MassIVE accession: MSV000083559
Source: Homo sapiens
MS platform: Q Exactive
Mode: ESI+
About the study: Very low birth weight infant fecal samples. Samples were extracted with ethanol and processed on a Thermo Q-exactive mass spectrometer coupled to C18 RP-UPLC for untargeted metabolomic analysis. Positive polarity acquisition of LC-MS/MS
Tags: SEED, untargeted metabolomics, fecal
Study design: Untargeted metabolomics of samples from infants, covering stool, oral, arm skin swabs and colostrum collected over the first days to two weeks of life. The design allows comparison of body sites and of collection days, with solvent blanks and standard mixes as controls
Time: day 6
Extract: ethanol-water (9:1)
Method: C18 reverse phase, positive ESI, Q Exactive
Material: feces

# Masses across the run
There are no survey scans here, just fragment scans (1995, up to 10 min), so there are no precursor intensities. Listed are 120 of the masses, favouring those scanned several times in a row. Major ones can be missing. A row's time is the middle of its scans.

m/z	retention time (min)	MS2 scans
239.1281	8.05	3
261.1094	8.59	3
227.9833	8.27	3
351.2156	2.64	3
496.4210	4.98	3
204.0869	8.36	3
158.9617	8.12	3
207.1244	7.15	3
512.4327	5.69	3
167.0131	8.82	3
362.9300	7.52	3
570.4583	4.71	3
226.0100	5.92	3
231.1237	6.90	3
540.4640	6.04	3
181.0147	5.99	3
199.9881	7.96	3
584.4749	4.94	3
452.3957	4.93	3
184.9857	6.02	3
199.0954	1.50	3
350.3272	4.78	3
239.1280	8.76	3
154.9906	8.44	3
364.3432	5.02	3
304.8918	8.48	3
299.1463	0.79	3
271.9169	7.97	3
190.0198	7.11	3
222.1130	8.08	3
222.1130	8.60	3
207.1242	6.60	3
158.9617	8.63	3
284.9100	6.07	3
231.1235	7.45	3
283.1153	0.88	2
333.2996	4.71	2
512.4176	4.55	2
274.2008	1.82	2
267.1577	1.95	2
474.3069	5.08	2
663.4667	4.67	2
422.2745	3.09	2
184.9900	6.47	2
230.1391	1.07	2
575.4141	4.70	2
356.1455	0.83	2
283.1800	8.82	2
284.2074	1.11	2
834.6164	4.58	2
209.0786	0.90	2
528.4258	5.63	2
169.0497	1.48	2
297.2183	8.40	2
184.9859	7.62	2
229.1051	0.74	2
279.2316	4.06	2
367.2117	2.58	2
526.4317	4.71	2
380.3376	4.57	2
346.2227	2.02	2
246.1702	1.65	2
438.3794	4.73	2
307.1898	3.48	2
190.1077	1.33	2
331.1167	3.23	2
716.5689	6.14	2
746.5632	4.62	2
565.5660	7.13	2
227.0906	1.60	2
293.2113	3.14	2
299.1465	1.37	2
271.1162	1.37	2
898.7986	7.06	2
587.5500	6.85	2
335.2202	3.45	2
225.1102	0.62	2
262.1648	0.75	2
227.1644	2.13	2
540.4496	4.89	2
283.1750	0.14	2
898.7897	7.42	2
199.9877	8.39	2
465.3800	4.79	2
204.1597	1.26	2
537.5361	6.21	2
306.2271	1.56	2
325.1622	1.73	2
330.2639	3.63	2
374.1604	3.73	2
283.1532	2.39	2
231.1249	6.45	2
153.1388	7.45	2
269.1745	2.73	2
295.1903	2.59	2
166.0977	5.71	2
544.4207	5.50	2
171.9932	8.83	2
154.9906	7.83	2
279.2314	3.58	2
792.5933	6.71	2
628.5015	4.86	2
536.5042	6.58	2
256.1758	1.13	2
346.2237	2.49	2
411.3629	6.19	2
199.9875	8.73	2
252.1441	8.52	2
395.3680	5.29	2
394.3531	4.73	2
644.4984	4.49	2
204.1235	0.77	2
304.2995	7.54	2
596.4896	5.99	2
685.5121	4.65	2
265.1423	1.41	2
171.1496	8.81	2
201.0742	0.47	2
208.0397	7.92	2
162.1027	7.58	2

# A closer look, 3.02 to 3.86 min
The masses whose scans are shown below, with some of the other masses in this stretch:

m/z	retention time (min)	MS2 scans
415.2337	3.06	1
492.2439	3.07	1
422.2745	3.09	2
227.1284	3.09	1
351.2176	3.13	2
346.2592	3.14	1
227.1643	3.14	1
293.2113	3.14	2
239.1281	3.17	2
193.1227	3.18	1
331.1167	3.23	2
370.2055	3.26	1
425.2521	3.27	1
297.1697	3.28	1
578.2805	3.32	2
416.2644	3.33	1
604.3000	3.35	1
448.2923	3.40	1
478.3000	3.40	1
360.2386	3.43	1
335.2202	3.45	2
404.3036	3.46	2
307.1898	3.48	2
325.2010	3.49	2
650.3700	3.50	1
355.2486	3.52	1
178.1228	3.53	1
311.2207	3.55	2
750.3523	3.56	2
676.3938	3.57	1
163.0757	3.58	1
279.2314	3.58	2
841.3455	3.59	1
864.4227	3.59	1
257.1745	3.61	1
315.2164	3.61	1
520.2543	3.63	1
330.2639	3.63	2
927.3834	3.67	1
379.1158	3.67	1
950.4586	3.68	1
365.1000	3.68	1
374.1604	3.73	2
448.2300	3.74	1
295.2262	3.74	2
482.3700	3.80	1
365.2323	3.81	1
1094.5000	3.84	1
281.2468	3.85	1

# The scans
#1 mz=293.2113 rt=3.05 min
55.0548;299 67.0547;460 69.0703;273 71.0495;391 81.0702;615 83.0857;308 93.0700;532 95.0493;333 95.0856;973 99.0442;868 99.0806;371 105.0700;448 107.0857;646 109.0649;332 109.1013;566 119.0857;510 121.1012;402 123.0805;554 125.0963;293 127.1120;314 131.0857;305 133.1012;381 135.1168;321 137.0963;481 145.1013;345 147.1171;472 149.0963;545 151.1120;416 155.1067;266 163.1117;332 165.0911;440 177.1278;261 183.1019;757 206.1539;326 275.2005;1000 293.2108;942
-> Composition C18H29O3+; not identified further.
Peak assignments:
- 293.2108: C18H29O3+ precursor
- 275.2005: C18H27O2+ loss of H2O
- 183.1019: C10H15O3+ loss of C8H14
- 177.1278: C12H17O+ loss of C6H12O2
- 165.0911: C10H13O2+ loss of C8H16O
- 163.1117: C11H15O+ loss of C7H14O2
- 155.1067: C9H15O2+ loss of C9H14O
- 151.1120: C10H15O+ loss of C8H14O2
- 149.0963: C10H13O+ loss of C8H16O2
- 147.1171: C11H15+ loss of C7H14O3
- 145.1013: C11H13+ loss of C7H16O3
- 137.0963: C9H13O+ loss of C9H16O2
- 135.1168: C10H15+ loss of C8H14O3
- 133.1012: C10H13+ loss of C8H16O3
- 131.0857: C10H11+ loss of C8H18O3
- 127.1120: C8H15O+ loss of C10H14O2
- 125.0963: C8H13O+ loss of C10H16O2
- 123.0805: C8H11O+ loss of C10H18O2
- 121.1012: C9H13+ loss of C9H16O3
- 119.0857: C9H11+ loss of C9H18O3
- 109.1013: C8H13+ loss of C10H16O3
- 109.0649: C7H9O+ loss of C11H20O2
- 107.0857: C8H11+ loss of C10H18O3
- 105.0700: C8H9+ loss of C10H20O3
- 99.0806: C6H11O+ loss of C12H18O2
- 99.0442: C5H7O2+ loss of C13H22O
- 95.0856: C7H11+ loss of C11H18O3
- 95.0493: C6H7O+ loss of C12H22O2
- 93.0700: C7H9+
- 83.0857: C6H11+
- 81.0702: C6H9+
- 71.0495: C4H7O+
- 69.0703: C5H9+
- 67.0547: C5H7+
- 55.0548: C4H7+

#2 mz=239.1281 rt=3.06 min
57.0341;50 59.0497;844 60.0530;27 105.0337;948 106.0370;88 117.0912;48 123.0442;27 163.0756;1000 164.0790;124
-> Likely formula C13H18O4 ([M+H]+, ion C13H19O4+). Class: Benzene and substituted derivatives.
Candidates for C13H18O4 [M+H]+, with the chance of each:
- 1-(1-hydroxypropan-2-yloxy)propan-2-yl benzoate, CC(CO)OCC(C)OC(=O)c1ccccc1, p=5%
- 3-(3-hydroxypropoxy)propyl benzoate, O=C(OCCCOCCCO)c1ccccc1, p=4%
- 1-(2-hydroxypropoxy)propan-2-yl benzoate, CC(O)COCC(C)OC(=O)c1ccccc1, p=3%
- none of these, p=88%
Peak assignments:
- 163.0756: C10H11O2+ loss of C3H8O2
- 117.0912: C6H13O2+ loss of C7H6O2
- 105.0337: C7H5O+ loss of C6H14O3
- 59.0497: C3H7O+ loss of C10H12O3
- 57.0341: C3H5O+ loss of C10H14O3

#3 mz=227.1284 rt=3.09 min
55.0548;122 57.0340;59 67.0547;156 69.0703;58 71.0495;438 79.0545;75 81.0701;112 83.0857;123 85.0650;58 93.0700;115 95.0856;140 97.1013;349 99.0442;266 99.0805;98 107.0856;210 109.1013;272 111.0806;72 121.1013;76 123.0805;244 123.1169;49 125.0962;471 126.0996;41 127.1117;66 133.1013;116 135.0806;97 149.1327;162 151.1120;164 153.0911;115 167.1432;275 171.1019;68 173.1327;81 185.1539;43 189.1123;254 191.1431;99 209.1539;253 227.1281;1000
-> Composition C12H19O4+; not identified further. Possibly formed in the source.
Peak assignments:
- 227.1281: C12H19O4+ precursor
- 189.1123: C9H17O4+ loss of C3H2
- 171.1019: C9H15O3+ loss of C3H4O
- 153.0911: C9H13O2+ loss of C3H6O2
- 151.1120: C10H15O+ loss of C2H4O3
- 149.1327: C11H17+ loss of CH2O4
- 135.0806: C9H11O+ loss of C3H8O3
- 133.1013: C10H13+ loss of C2H6O4
- 127.1117: C8H15O+ loss of C4H4O3
- 125.0962: C8H13O+ loss of C4H6O3
- 123.1169: C9H15+ loss of C3H4O4
- 123.0805: C8H11O+ loss of C4H8O3
- 121.1013: C9H13+ loss of C3H6O4
- 111.0806: C7H11O+ loss of C5H8O3
- 109.1013: C8H13+ loss of C4H6O4
- 107.0856: C8H11+ loss of C4H8O4
- 99.0805: C6H11O+ loss of C6H8O3
- 99.0442: C5H7O2+ loss of C7H12O2
- 97.1013: C7H13+ loss of C5H6O4
- 95.0856: C7H11+ loss of C5H8O4
- 93.0700: C7H9+ loss of C5H10O4
- 85.0650: C5H9O+ loss of C7H10O3
- 83.0857: C6H11+ loss of C6H8O4
- 81.0701: C6H9+ loss of C6H10O4
- 79.0545: C6H7+ loss of C6H12O4
- 71.0495: C4H7O+ loss of C8H12O3
- 69.0703: C5H9+ loss of C7H10O4
- 67.0547: C5H7+ loss of C7H12O4
- 57.0340: C3H5O+ loss of C9H14O3
- 55.0548: C4H7+ loss of C8H12O4

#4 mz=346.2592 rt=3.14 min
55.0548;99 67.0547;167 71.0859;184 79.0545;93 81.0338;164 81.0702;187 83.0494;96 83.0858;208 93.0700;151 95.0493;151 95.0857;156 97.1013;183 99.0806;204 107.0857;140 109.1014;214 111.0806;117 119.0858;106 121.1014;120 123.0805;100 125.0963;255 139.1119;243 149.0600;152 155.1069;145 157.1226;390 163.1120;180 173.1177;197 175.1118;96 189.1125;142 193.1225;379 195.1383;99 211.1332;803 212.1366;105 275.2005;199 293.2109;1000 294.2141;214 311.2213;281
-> Likely formula C18H32O5 ([M+NH4]+, ion C18H36NO5+).
Peak assignments:
- 311.2213: C18H31O4+ loss of H2O + NH3
- 293.2109: C18H29O3+ loss of 2 H2O + NH3
- 275.2005: C18H27O2+
- 189.1125: C9H17O4+ loss of C9H19NO
- 175.1118: C12H15O+
- 173.1177: C9H17O3+ loss of C9H19NO2
- 163.1120: C11H15O+
- 157.1226: C9H17O2+ loss of C9H19NO3
- 155.1069: C9H15O2+ loss of C9H21NO3
- 149.0600: C9H9O2+
- 139.1119: C9H15O+
- 125.0963: C8H13O+
- 123.0805: C8H11O+
- 121.1014: C9H13+
- 119.0858: C9H11+
- 111.0806: C7H11O+
- 109.1014: C8H13+
- 107.0857: C8H11+
- 99.0806: C6H11O+
- 97.1013: C7H13+
- 95.0857: C7H11+
- 95.0493: C6H7O+
- 93.0700: C7H9+
- 83.0858: C6H11+
- 83.0494: C5H7O+
- 81.0702: C6H9+
- 81.0338: C5H5O+
- 79.0545: C6H7+
- 71.0859: C5H11+
- 67.0547: C5H7+
- 55.0548: C4H7+

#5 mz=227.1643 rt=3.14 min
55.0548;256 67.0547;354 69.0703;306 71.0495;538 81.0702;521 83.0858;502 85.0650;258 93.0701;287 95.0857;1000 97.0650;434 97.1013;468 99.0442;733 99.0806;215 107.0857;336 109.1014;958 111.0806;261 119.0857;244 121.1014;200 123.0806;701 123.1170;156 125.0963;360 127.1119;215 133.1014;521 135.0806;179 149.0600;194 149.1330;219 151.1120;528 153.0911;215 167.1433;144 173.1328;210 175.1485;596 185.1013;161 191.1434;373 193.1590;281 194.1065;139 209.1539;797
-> Likely formula C13H22O3 ([M+H]+, ion C13H23O3+).
Peak assignments:
- 209.1539: C13H21O2+ loss of H2O
- 191.1434: C13H19O+ loss of 2 H2O
- 173.1328: C13H17+ loss of 3 H2O
- 167.1433: C11H19O+ loss of C2H4O2
- 153.0911: C9H13O2+ loss of C4H10O
- 151.1120: C10H15O+ loss of C3H8O2
- 149.1330: C11H17+ loss of C2H6O3
- 133.1014: C10H13+
- 127.1119: C8H15O+ loss of C5H8O2
- 125.0963: C8H13O+ loss of C5H10O2
- 123.1170: C9H15+ loss of C4H8O3
- 123.0806: C8H11O+ loss of C5H12O2
- 121.1014: C9H13+ loss of C4H10O3
- 119.0857: C9H11+
- 111.0806: C7H11O+ loss of C6H12O2
- 109.1014: C8H13+ loss of C5H10O3
- 107.0857: C8H11+ loss of C5H12O3
- 99.0806: C6H11O+ loss of C7H12O2
- 99.0442: C5H7O2+ loss of C8H16O
- 97.1013: C7H13+ loss of C6H10O3
- 97.0650: C6H9O+ loss of C7H14O2
- 95.0857: C7H11+ loss of C6H12O3
- 93.0701: C7H9+ loss of C6H14O3
- 85.0650: C5H9O+ loss of C8H14O2
- 83.0858: C6H11+ loss of C7H12O3
- 81.0702: C6H9+ loss of C7H14O3
- 71.0495: C4H7O+ loss of C9H16O2
- 69.0703: C5H9+ loss of C8H14O3
- 67.0547: C5H7+ loss of C8H16O3
- 55.0548: C4H7+ loss of C9H16O3

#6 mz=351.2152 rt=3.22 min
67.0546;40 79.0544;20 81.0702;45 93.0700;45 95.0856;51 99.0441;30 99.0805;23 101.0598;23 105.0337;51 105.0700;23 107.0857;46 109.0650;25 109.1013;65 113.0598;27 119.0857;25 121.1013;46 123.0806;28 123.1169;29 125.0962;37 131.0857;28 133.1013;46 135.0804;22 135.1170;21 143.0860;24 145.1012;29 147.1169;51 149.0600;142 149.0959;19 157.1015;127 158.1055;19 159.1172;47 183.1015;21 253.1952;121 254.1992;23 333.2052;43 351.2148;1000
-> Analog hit: FA 18:3;O2 | [M+H-H2O]+ | delta +58.0055 | +C2H2O2. That gives C20H31O5+. The link is tentative.
Peak assignments:
- 351.2148: C20H31O5+ precursor
- 333.2052: C20H29O4+ loss of H2O
- 183.1015: C10H15O3+ loss of C10H16O2
- 159.1172: C12H15+ loss of C8H16O5
- 157.1015: C12H13+ loss of C8H18O5
- 149.0959: C10H13O+
- 149.0600: C9H9O2+
- 147.1169: C11H15+
- 145.1012: C11H13+
- 135.1170: C10H15+
- 135.0804: C9H11O+
- 133.1013: C10H13+
- 131.0857: C10H11+
- 125.0962: C8H13O+
- 123.1169: C9H15+
- 123.0806: C8H11O+
- 121.1013: C9H13+
- 119.0857: C9H11+
- 113.0598: C6H9O2+
- 109.1013: C8H13+
- 109.0650: C7H9O+
- 107.0857: C8H11+
- 105.0700: C8H9+
- 95.0856: C7H11+
- 93.0700: C7H9+
- 81.0702: C6H9+
- 79.0544: C6H7+
- 67.0546: C5H7+

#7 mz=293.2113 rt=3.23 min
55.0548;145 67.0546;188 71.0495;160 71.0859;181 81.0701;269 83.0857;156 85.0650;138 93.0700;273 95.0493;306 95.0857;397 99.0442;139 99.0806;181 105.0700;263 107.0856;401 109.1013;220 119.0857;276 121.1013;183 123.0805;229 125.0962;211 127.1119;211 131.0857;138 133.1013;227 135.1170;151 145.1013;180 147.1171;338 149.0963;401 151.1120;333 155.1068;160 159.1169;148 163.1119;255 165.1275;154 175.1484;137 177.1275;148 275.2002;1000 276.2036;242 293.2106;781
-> Appears at about the same time as scan 4, and together they fit one molecule, C18H32O5, as [M+NH4]+ there and [M+H-2H2O]+ here. So this ion is probably C18H29O3+.
Peak assignments:
- 293.2106: C18H29O3+ precursor
- 275.2002: C18H27O2+ loss of H2O
- 177.1275: C12H17O+ loss of C6H12O2
- 175.1484: C13H19+ loss of C5H10O3
- 165.1275: C11H17O+ loss of C7H12O2
- 163.1119: C11H15O+ loss of C7H14O2
- 159.1169: C12H15+ loss of C6H14O3
- 155.1068: C9H15O2+ loss of C9H14O
- 151.1120: C10H15O+ loss of C8H14O2
- 149.0963: C10H13O+ loss of C8H16O2
- 147.1171: C11H15+ loss of C7H14O3
- 145.1013: C11H13+ loss of C7H16O3
- 135.1170: C10H15+ loss of C8H14O3
- 133.1013: C10H13+ loss of C8H16O3
- 131.0857: C10H11+ loss of C8H18O3
- 127.1119: C8H15O+ loss of C10H14O2
- 125.0962: C8H13O+ loss of C10H16O2
- 123.0805: C8H11O+ loss of C10H18O2
- 121.1013: C9H13+ loss of C9H16O3
- 119.0857: C9H11+ loss of C9H18O3
- 109.1013: C8H13+ loss of C10H16O3
- 107.0856: C8H11+ loss of C10H18O3
- 105.0700: C8H9+ loss of C10H20O3
- 99.0806: C6H11O+ loss of C12H18O2
- 99.0442: C5H7O2+ loss of C13H22O
- 95.0857: C7H11+ loss of C11H18O3
- 95.0493: C6H7O+ loss of C12H22O2
- 93.0700: C7H9+
- 85.0650: C5H9O+
- 83.0857: C6H11+
- 81.0701: C6H9+
- 71.0859: C5H11+
- 71.0495: C4H7O+
- 67.0546: C5H7+
- 55.0548: C4H7+

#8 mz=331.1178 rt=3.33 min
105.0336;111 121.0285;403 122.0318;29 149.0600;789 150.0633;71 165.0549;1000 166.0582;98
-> Likely formula C18H18O6 ([M+H]+, ion C18H19O6+). Class: Benzene and substituted derivatives.
Candidates for C18H18O6 [M+H]+, with the chance of each:
- O=C(OCCOCCOC(=O)c1ccc(O)cc1)c1ccccc1 (in silico), p=15%
- O=C(OCCOCCOC(=O)c1ccccc1O)c1ccccc1 (in silico), p=3%
- none of these, p=82%
Peak assignments:
- 165.0549: C9H9O3+ loss of C9H10O3
- 149.0600: C9H9O2+ loss of C9H10O4
- 121.0285: C7H5O2+
- 105.0336: C7H5O+

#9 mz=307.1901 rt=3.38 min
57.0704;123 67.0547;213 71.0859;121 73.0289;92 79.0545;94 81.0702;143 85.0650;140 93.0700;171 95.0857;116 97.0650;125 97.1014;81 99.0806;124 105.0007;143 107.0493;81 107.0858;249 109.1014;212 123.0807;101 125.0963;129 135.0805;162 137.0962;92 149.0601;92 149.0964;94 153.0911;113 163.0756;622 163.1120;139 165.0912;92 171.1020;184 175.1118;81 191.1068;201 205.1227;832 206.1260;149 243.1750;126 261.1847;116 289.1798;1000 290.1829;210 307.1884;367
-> Composition C18H27O4+; not identified further.
Peak assignments:
- 307.1884: C18H27O4+ precursor
- 289.1798: C18H25O3+ loss of H2O
- 261.1847: C17H25O2+ loss of CH2O2
- 243.1750: C17H23O+ loss of CH2O2 + H2O
- 205.1227: C13H17O2+ loss of C5H10O2
- 191.1068: C12H15O2+ loss of C6H12O2
- 175.1118: C12H15O+ loss of C6H12O3
- 171.1020: C9H15O3+ loss of C9H12O
- 165.0912: C10H13O2+ loss of C8H14O2
- 163.1120: C11H15O+ loss of C7H12O3
- 163.0756: C10H11O2+ loss of C8H16O2
- 153.0911: C9H13O2+ loss of C9H14O2
- 149.0964: C10H13O+ loss of C8H14O3
- 149.0601: C9H9O2+ loss of C9H18O2
- 137.0962: C9H13O+ loss of C9H14O3
- 135.0805: C9H11O+ loss of C9H16O3
- 125.0963: C8H13O+ loss of C10H14O3
- 123.0807: C8H11O+ loss of C10H16O3
- 109.1014: C8H13+ loss of C10H14O4
- 107.0858: C8H11+
- 107.0493: C7H7O+
- 99.0806: C6H11O+
- 97.1014: C7H13+
- 97.0650: C6H9O+
- 95.0857: C7H11+
- 93.0700: C7H9+
- 85.0650: C5H9O+
- 81.0702: C6H9+
- 79.0545: C6H7+
- 73.0289: C3H5O2+
- 71.0859: C5H11+
- 67.0547: C5H7+
- 57.0704: C4H9+

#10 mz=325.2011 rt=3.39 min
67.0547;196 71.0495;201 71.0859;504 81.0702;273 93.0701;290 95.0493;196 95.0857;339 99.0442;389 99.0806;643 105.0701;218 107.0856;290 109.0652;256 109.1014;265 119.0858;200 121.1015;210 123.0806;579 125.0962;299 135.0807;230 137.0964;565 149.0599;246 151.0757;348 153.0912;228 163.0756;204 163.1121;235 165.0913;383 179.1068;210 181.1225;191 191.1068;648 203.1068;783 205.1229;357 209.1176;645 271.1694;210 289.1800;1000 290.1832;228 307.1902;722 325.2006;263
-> Composition C18H29O5+; not identified further.
Peak assignments:
- 325.2006: C18H29O5+ precursor
- 307.1902: C18H27O4+ loss of H2O
- 289.1800: C18H25O3+ loss of 2 H2O
- 271.1694: C18H23O2+ loss of 3 H2O
- 209.1176: C12H17O3+ loss of C6H12O2
- 205.1229: C13H17O2+ loss of C5H12O3
- 191.1068: C12H15O2+ loss of C6H14O3
- 181.1225: C11H17O2+ loss of C7H12O3
- 179.1068: C11H15O2+ loss of C7H14O3
- 165.0913: C10H13O2+ loss of C8H16O3
- 163.1121: C11H15O+ loss of C7H14O4
- 163.0756: C10H11O2+ loss of C8H18O3
- 153.0912: C9H13O2+ loss of C9H16O3
- 151.0757: C9H11O2+ loss of C9H18O3
- 149.0599: C9H9O2+ loss of C9H20O3
- 137.0964: C9H13O+ loss of C9H16O4
- 135.0807: C9H11O+ loss of C9H18O4
- 125.0962: C8H13O+
- 123.0806: C8H11O+
- 121.1015: C9H13+
- 119.0858: C9H11+
- 109.1014: C8H13+
- 109.0652: C7H9O+
- 107.0856: C8H11+
- 105.0701: C8H9+
- 99.0806: C6H11O+
- 99.0442: C5H7O2+
- 95.0857: C7H11+
- 95.0493: C6H7O+
- 93.0701: C7H9+
- 81.0702: C6H9+
- 71.0859: C5H11+
- 71.0495: C4H7O+
- 67.0547: C5H7+

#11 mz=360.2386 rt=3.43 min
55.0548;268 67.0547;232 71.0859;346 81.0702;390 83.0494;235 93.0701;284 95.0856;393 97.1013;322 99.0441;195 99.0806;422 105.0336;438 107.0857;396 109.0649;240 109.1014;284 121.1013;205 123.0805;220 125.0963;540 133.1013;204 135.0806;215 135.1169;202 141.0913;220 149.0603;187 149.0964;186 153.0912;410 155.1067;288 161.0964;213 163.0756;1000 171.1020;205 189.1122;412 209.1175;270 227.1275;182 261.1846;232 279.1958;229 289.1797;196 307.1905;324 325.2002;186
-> A weak lead: FA 18:3;O4, C18H30O6, [M+NH4]+.
Peak assignments:
- 325.2002: C18H29O5+ loss of H2O + NH3
- 307.1905: C18H27O4+ loss of 2 H2O + NH3
- 289.1797: C18H25O3+
- 279.1958: C17H27O3+
- 261.1846: C17H25O2+
- 227.1275: C12H19O4+ loss of C6H15NO2
- 189.1122: C9H17O4+ loss of C9H17NO2
- 171.1020: C9H15O3+ loss of C9H19NO3
- 163.0756: C10H11O2+
- 161.0964: C11H13O+
- 155.1067: C9H15O2+
- 153.0912: C9H13O2+
- 149.0964: C10H13O+
- 149.0603: C9H9O2+
- 141.0913: C8H13O2+
- 135.1169: C10H15+
- 135.0806: C9H11O+
- 133.1013: C10H13+
- 125.0963: C8H13O+
- 123.0805: C8H11O+
- 121.1013: C9H13+
- 109.1014: C8H13+
- 109.0649: C7H9O+
- 107.0857: C8H11+
- 105.0336: C7H5O+
- 99.0806: C6H11O+
- 99.0441: C5H7O2+
- 97.1013: C7H13+
- 95.0856: C7H11+
- 93.0701: C7H9+
- 83.0494: C5H7O+
- 81.0702: C6H9+
- 71.0859: C5H11+
- 67.0547: C5H7+
- 55.0548: C4H7+

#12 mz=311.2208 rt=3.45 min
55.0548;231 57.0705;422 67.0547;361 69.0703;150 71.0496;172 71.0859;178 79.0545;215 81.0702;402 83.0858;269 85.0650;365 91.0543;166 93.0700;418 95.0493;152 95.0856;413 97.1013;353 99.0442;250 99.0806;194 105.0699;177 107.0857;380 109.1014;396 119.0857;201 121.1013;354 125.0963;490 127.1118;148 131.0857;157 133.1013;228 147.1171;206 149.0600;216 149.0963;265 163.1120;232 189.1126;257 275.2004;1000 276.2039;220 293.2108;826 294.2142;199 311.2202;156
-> Composition C18H31O4+; not identified further.
Peak assignments:
- 311.2202: C18H31O4+ precursor
- 293.2108: C18H29O3+ loss of H2O
- 275.2004: C18H27O2+ loss of 2 H2O
- 189.1126: C9H17O4+ loss of C9H14
- 163.1120: C11H15O+ loss of C7H16O3
- 149.0963: C10H13O+ loss of C8H18O3
- 149.0600: C9H9O2+
- 147.1171: C11H15+ loss of C7H16O4
- 133.1013: C10H13+ loss of C8H18O4
- 131.0857: C10H11+
- 127.1118: C8H15O+ loss of C10H16O3
- 125.0963: C8H13O+ loss of C10H18O3
- 121.1013: C9H13+ loss of C9H18O4
- 119.0857: C9H11+ loss of C9H20O4
- 109.1014: C8H13+
- 107.0857: C8H11+
- 105.0699: C8H9+
- 99.0806: C6H11O+
- 99.0442: C5H7O2+
- 97.1013: C7H13+
- 95.0856: C7H11+
- 95.0493: C6H7O+
- 93.0700: C7H9+
- 91.0543: C7H7+
- 85.0650: C5H9O+
- 83.0858: C6H11+
- 81.0702: C6H9+
- 79.0545: C6H7+
- 71.0859: C5H11+
- 71.0496: C4H7O+
- 69.0703: C5H9+
- 67.0547: C5H7+
- 57.0705: C4H9+
- 55.0548: C4H7+

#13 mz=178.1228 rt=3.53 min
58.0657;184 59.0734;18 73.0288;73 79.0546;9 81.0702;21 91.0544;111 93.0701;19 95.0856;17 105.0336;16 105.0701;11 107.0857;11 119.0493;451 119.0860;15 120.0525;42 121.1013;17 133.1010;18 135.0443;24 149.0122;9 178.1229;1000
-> Composition C11H16NO+; not identified further.
Candidates for C11H16NO [M]+, with the chance of each:
- (2-formylphenyl)methyl-trimethylazanium, C[N+](C)(C)Cc1ccccc1C=O, p=16%
- trimethyl(phenacyl)azanium, C[N+](C)(C)CC(=O)c1ccccc1, p=9%
- (3-formylphenyl)methyl-trimethylazanium, C[N+](C)(C)Cc1cccc(C=O)c1, p=6%
- none of these, p=69%
Peak assignments:
- 178.1229: C11H16NO+ precursor
- 133.1010: C10H13+ loss of CH3NO
- 119.0493: C8H7O+ loss of C3H9N
- 93.0701: C7H9+ loss of C4H7NO
- 91.0544: C7H7+ loss of C4H9NO
- 81.0702: C6H9+ loss of C5H7NO
- 58.0657: C3H8N+ loss of C8H8O

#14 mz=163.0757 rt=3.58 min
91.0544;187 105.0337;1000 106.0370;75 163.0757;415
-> Composition C10H11O2+; not identified further.
Candidates, with the chance of each:
- Allyl benzoate, C=CCOC(=O)c1ccccc1 as [M+H]+, p=21%
- Benzoylacetone, CC(=O)CC(=O)c1ccccc1 as [M+H]+, p=11%
- 3-hydroxypropyl benzoate, O=C(OCCCO)c1ccccc1 as [M+H-H2O]+, p=6%
- none of these, p=62%
Peak assignments:
- 163.0757: C10H11O2+ precursor
- 105.0337: C7H5O+ loss of C3H6O
- 91.0544: C7H7+ loss of C3H4O2

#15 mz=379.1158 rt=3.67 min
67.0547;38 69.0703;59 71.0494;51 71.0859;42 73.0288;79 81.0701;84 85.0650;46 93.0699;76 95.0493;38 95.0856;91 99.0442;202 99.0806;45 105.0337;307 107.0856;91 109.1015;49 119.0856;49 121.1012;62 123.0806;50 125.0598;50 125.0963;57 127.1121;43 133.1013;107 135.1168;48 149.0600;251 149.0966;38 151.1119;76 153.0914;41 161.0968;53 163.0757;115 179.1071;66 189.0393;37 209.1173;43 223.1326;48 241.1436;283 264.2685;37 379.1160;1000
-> Likely formula C20H20O6 ([M+Na]+, ion C20H20NaO6+). This scan alone may not settle the call.
Candidates for C20H20O6 [M+Na]+, with the chance of each:
- Pluviatilol, COc1cc(C2OCC3C(c4ccc5c(c4)OCO5)OCC23)ccc1O, p=12%
- none of these, p=88%
Peak assignments:
- 379.1160: C20H20NaO6+ precursor
- 209.1173: C12H17O3+ loss of C8H3NaO3
- 189.0393: C7H9O6+ loss of C13H11Na
- 179.1071: C11H15O2+
- 163.0757: C10H11O2+
- 161.0968: C11H13O+
- 153.0914: C9H13O2+
- 151.1119: C10H15O+
- 149.0966: C10H13O+
- 149.0600: C9H9O2+
- 135.1168: C10H15+
- 133.1013: C10H13+
- 127.1121: C8H15O+
- 125.0963: C8H13O+
- 125.0598: C7H9O2+
- 123.0806: C8H11O+
- 121.1012: C9H13+
- 119.0856: C9H11+
- 109.1015: C8H13+
- 107.0856: C8H11+
- 105.0337: C7H5O+
- 99.0806: C6H11O+
- 99.0442: C5H7O2+
- 95.0856: C7H11+
- 95.0493: C6H7O+
- 93.0699: C7H9+
- 85.0650: C5H9O+
- 81.0701: C6H9+
- 73.0288: C3H5O2+
- 71.0859: C5H11+
- 71.0494: C4H7O+
- 69.0703: C5H9+
- 67.0547: C5H7+

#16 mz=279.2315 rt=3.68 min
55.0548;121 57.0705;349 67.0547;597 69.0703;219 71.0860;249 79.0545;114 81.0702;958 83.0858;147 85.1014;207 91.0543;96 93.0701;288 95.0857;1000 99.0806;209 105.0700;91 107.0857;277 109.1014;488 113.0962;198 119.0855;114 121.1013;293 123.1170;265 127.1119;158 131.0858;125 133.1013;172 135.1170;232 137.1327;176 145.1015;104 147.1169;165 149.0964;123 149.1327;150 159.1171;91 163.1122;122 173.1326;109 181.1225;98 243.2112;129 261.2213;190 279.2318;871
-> Composition C18H31O2+; not identified further. Class: Fatty Acyls.
Peak assignments:
- 279.2318: C18H31O2+ precursor
- 261.2213: C18H29O+ loss of H2O
- 243.2112: C18H27+ loss of 2 H2O
- 181.1225: C11H17O2+ loss of C7H14
- 163.1122: C11H15O+ loss of C7H16O
- 149.1327: C11H17+ loss of C7H14O2
- 149.0964: C10H13O+ loss of C8H18O
- 147.1169: C11H15+ loss of C7H16O2
- 145.1015: C11H13+
- 137.1327: C10H17+ loss of C8H14O2
- 135.1170: C10H15+ loss of C8H16O2
- 133.1013: C10H13+ loss of C8H18O2
- 131.0858: C10H11+
- 127.1119: C8H15O+ loss of C10H16O
- 123.1170: C9H15+ loss of C9H16O2
- 121.1013: C9H13+ loss of C9H18O2
- 119.0855: C9H11+ loss of C9H20O2
- 113.0962: C7H13O+ loss of C11H18O
- 109.1014: C8H13+ loss of C10H18O2
- 107.0857: C8H11+ loss of C10H20O2
- 105.0700: C8H9+ loss of C10H22O2
- 99.0806: C6H11O+ loss of C12H20O
- 95.0857: C7H11+ loss of C11H20O2
- 93.0701: C7H9+ loss of C11H22O2
- 91.0543: C7H7+ loss of C11H24O2
- 85.1014: C6H13+ loss of C12H18O2
- 83.0858: C6H11+ loss of C12H20O2
- 81.0702: C6H9+ loss of C12H22O2
- 79.0545: C6H7+
- 71.0860: C5H11+
- 69.0703: C5H9+
- 67.0547: C5H7+
- 57.0705: C4H9+
- 55.0548: C4H7+

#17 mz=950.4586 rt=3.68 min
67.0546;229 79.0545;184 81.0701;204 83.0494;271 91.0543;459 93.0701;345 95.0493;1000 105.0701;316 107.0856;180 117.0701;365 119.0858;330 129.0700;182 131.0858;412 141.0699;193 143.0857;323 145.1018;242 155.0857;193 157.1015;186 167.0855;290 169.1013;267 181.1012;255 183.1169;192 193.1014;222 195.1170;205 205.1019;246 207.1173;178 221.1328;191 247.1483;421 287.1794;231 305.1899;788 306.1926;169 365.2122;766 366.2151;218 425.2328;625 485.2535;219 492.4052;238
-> Small ions: 169.1013 C13H13+, 157.1015 C12H13+, 155.0857 C12H11+, 145.1018 C11H13+, 143.0857 C11H11+, 141.0699 C11H9+, 131.0858 C10H11+, 129.0700 C10H9+, 119.0858 C9H11+, 117.0701 C9H9+, 107.0856 C8H11+, 105.0701 C8H9+, 95.0493 C6H7O+, 93.0701 C7H9+, 91.0543 C7H7+, 83.0494 C5H7O+, 81.0701 C6H9+, 79.0545 C6H7+, 67.0546 C5H7+. Often a marker: 91.0543 (benzyl or tropylium); isomers are possible.

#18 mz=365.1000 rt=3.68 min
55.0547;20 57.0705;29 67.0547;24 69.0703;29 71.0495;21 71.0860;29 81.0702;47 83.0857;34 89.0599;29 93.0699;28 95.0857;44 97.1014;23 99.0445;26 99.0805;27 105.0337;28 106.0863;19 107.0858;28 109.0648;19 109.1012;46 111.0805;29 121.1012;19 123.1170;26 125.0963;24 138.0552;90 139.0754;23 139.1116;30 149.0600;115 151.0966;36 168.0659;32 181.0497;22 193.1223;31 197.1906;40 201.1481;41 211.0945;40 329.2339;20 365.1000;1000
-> Likely formula C19H18O6 ([M+Na]+, ion C19H18NaO6+). This scan alone may not settle the call.
Peak assignments:
- 365.1000: C19H18NaO6+ precursor
- 181.0497: C9H9O4+ loss of C10H9NaO2
- 149.0600: C9H9O2+
- 139.0754: C8H11O2+
- 125.0963: C8H13O+
- 121.1012: C9H13+
- 111.0805: C7H11O+
- 109.1012: C8H13+
- 109.0648: C7H9O+
- 107.0858: C8H11+
- 105.0337: C7H5O+
- 99.0805: C6H11O+
- 99.0445: C5H7O2+
- 97.1014: C7H13+
- 95.0857: C7H11+
- 93.0699: C7H9+
- 89.0599: C4H9O2+
- 83.0857: C6H11+
- 81.0702: C6H9+
- 71.0860: C5H11+
- 71.0495: C4H7O+
- 69.0703: C5H9+
- 67.0547: C5H7+
- 57.0705: C4H9+
- 55.0547: C4H7+

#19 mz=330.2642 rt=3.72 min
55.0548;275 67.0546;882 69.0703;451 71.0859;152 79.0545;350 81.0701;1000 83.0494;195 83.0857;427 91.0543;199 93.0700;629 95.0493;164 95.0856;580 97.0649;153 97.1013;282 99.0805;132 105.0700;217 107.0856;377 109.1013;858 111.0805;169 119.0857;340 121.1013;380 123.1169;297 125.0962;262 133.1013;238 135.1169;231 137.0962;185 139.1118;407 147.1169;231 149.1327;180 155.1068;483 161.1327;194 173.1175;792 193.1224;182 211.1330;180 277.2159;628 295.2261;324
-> Composition C18H36NO4+; not identified further.
Peak assignments:
- 295.2261: C18H31O3+ loss of H2O + NH3
- 277.2159: C18H29O2+ loss of 2 H2O + NH3
- 173.1175: C9H17O3+ loss of C9H19NO
- 161.1327: C12H17+
- 155.1068: C9H15O2+ loss of C9H21NO2
- 149.1327: C11H17+
- 147.1169: C11H15+
- 139.1118: C9H15O+ loss of C9H21NO3
- 137.0962: C9H13O+
- 135.1169: C10H15+
- 133.1013: C10H13+
- 125.0962: C8H13O+
- 123.1169: C9H15+
- 121.1013: C9H13+
- 119.0857: C9H11+
- 111.0805: C7H11O+
- 109.1013: C8H13+
- 107.0856: C8H11+
- 105.0700: C8H9+
- 99.0805: C6H11O+
- 97.1013: C7H13+
- 97.0649: C6H9O+
- 95.0856: C7H11+
- 95.0493: C6H7O+
- 93.0700: C7H9+
- 91.0543: C7H7+
- 83.0857: C6H11+
- 83.0494: C5H7O+
- 81.0701: C6H9+
- 79.0545: C6H7+
- 71.0859: C5H11+
- 69.0703: C5H9+
- 67.0546: C5H7+
- 55.0548: C4H7+

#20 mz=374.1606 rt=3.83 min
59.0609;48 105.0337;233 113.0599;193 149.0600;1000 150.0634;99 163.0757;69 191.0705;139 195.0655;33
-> Elutes with scan 15, and the two masses fit one molecule, C20H20O6, as [M+Na]+ there and [M+NH4]+ here. The ion is then C20H24NO6+.
Peak assignments:
- 191.0705: C11H11O3+ loss of C9H13NO3
- 163.0757: C10H11O2+
- 149.0600: C9H9O2+
- 113.0599: C6H9O2+
- 105.0337: C7H5O+

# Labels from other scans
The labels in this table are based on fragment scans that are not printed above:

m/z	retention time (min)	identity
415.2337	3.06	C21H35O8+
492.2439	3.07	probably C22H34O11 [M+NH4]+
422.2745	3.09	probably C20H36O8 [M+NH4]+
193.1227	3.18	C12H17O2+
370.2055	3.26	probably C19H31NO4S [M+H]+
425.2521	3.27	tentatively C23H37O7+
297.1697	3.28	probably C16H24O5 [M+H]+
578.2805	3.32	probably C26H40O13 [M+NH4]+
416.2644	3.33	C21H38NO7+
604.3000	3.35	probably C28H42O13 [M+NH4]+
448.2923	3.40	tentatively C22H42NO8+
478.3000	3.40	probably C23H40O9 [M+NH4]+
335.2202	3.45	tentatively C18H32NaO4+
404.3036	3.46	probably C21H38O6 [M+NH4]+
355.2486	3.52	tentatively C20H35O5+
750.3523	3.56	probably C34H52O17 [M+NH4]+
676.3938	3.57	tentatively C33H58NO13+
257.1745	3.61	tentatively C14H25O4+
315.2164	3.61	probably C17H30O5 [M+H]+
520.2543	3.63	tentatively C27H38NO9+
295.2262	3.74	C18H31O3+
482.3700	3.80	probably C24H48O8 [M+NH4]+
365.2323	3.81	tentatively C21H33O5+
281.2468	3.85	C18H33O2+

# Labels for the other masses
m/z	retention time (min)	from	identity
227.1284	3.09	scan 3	C12H19O4+
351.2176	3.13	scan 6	C20H31O5+
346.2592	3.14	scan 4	probably C18H32O5 [M+NH4]+
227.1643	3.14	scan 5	probably C13H22O3 [M+H]+
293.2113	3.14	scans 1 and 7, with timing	probably [M+H-2H2O]+ of the molecule that gives 346.2592 (C18H32O5)
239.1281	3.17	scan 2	probably C13H18O4 [M+H]+
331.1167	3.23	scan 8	probably C18H18O6 [M+H]+
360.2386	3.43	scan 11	tentatively FA 18:3;O4, C18H30O6 [M+NH4]+
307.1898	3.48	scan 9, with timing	probably [M+H-2H2O]+ of the molecule that gives 360.2386 (tentatively FA 18:3;O4)
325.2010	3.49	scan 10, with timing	probably [M+H-H2O]+ of the molecule that gives 360.2386 (tentatively FA 18:3;O4)
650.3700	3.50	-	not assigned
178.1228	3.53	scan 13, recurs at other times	C11H16NO+ (perhaps background, or a peak's tail)
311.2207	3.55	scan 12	C18H31O4+
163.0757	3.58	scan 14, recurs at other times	C10H11O2+ (perhaps background, or a peak's tail)
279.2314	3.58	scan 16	C18H31O2+
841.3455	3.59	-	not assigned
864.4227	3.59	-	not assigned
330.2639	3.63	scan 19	C18H36NO4+
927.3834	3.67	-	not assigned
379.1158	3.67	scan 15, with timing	probably [M+Na]+ of the molecule that gives 374.1604 (C20H20O6)
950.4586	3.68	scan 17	not assigned
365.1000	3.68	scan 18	probably C19H18O6 [M+Na]+
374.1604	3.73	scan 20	probably C20H20O6 [M+NH4]+
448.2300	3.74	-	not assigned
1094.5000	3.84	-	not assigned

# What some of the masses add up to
- At 3.14 min, 2 masses probably come from one molecule, C18H32O5: 346.2592 [M+NH4]+ and 293.2113 [M+H-2H2O]+.
- At 3.43 min, 3 masses probably come from one molecule, tentatively FA 18:3;O4 (C18H30O6): 360.2386 [M+NH4]+, 325.2010 [M+H-H2O]+ and 307.1898 [M+H-2H2O]+.
- At 3.73 min, 2 masses probably come from one molecule, C20H20O6: 374.1604 [M+NH4]+ and 379.1158 [M+Na]+.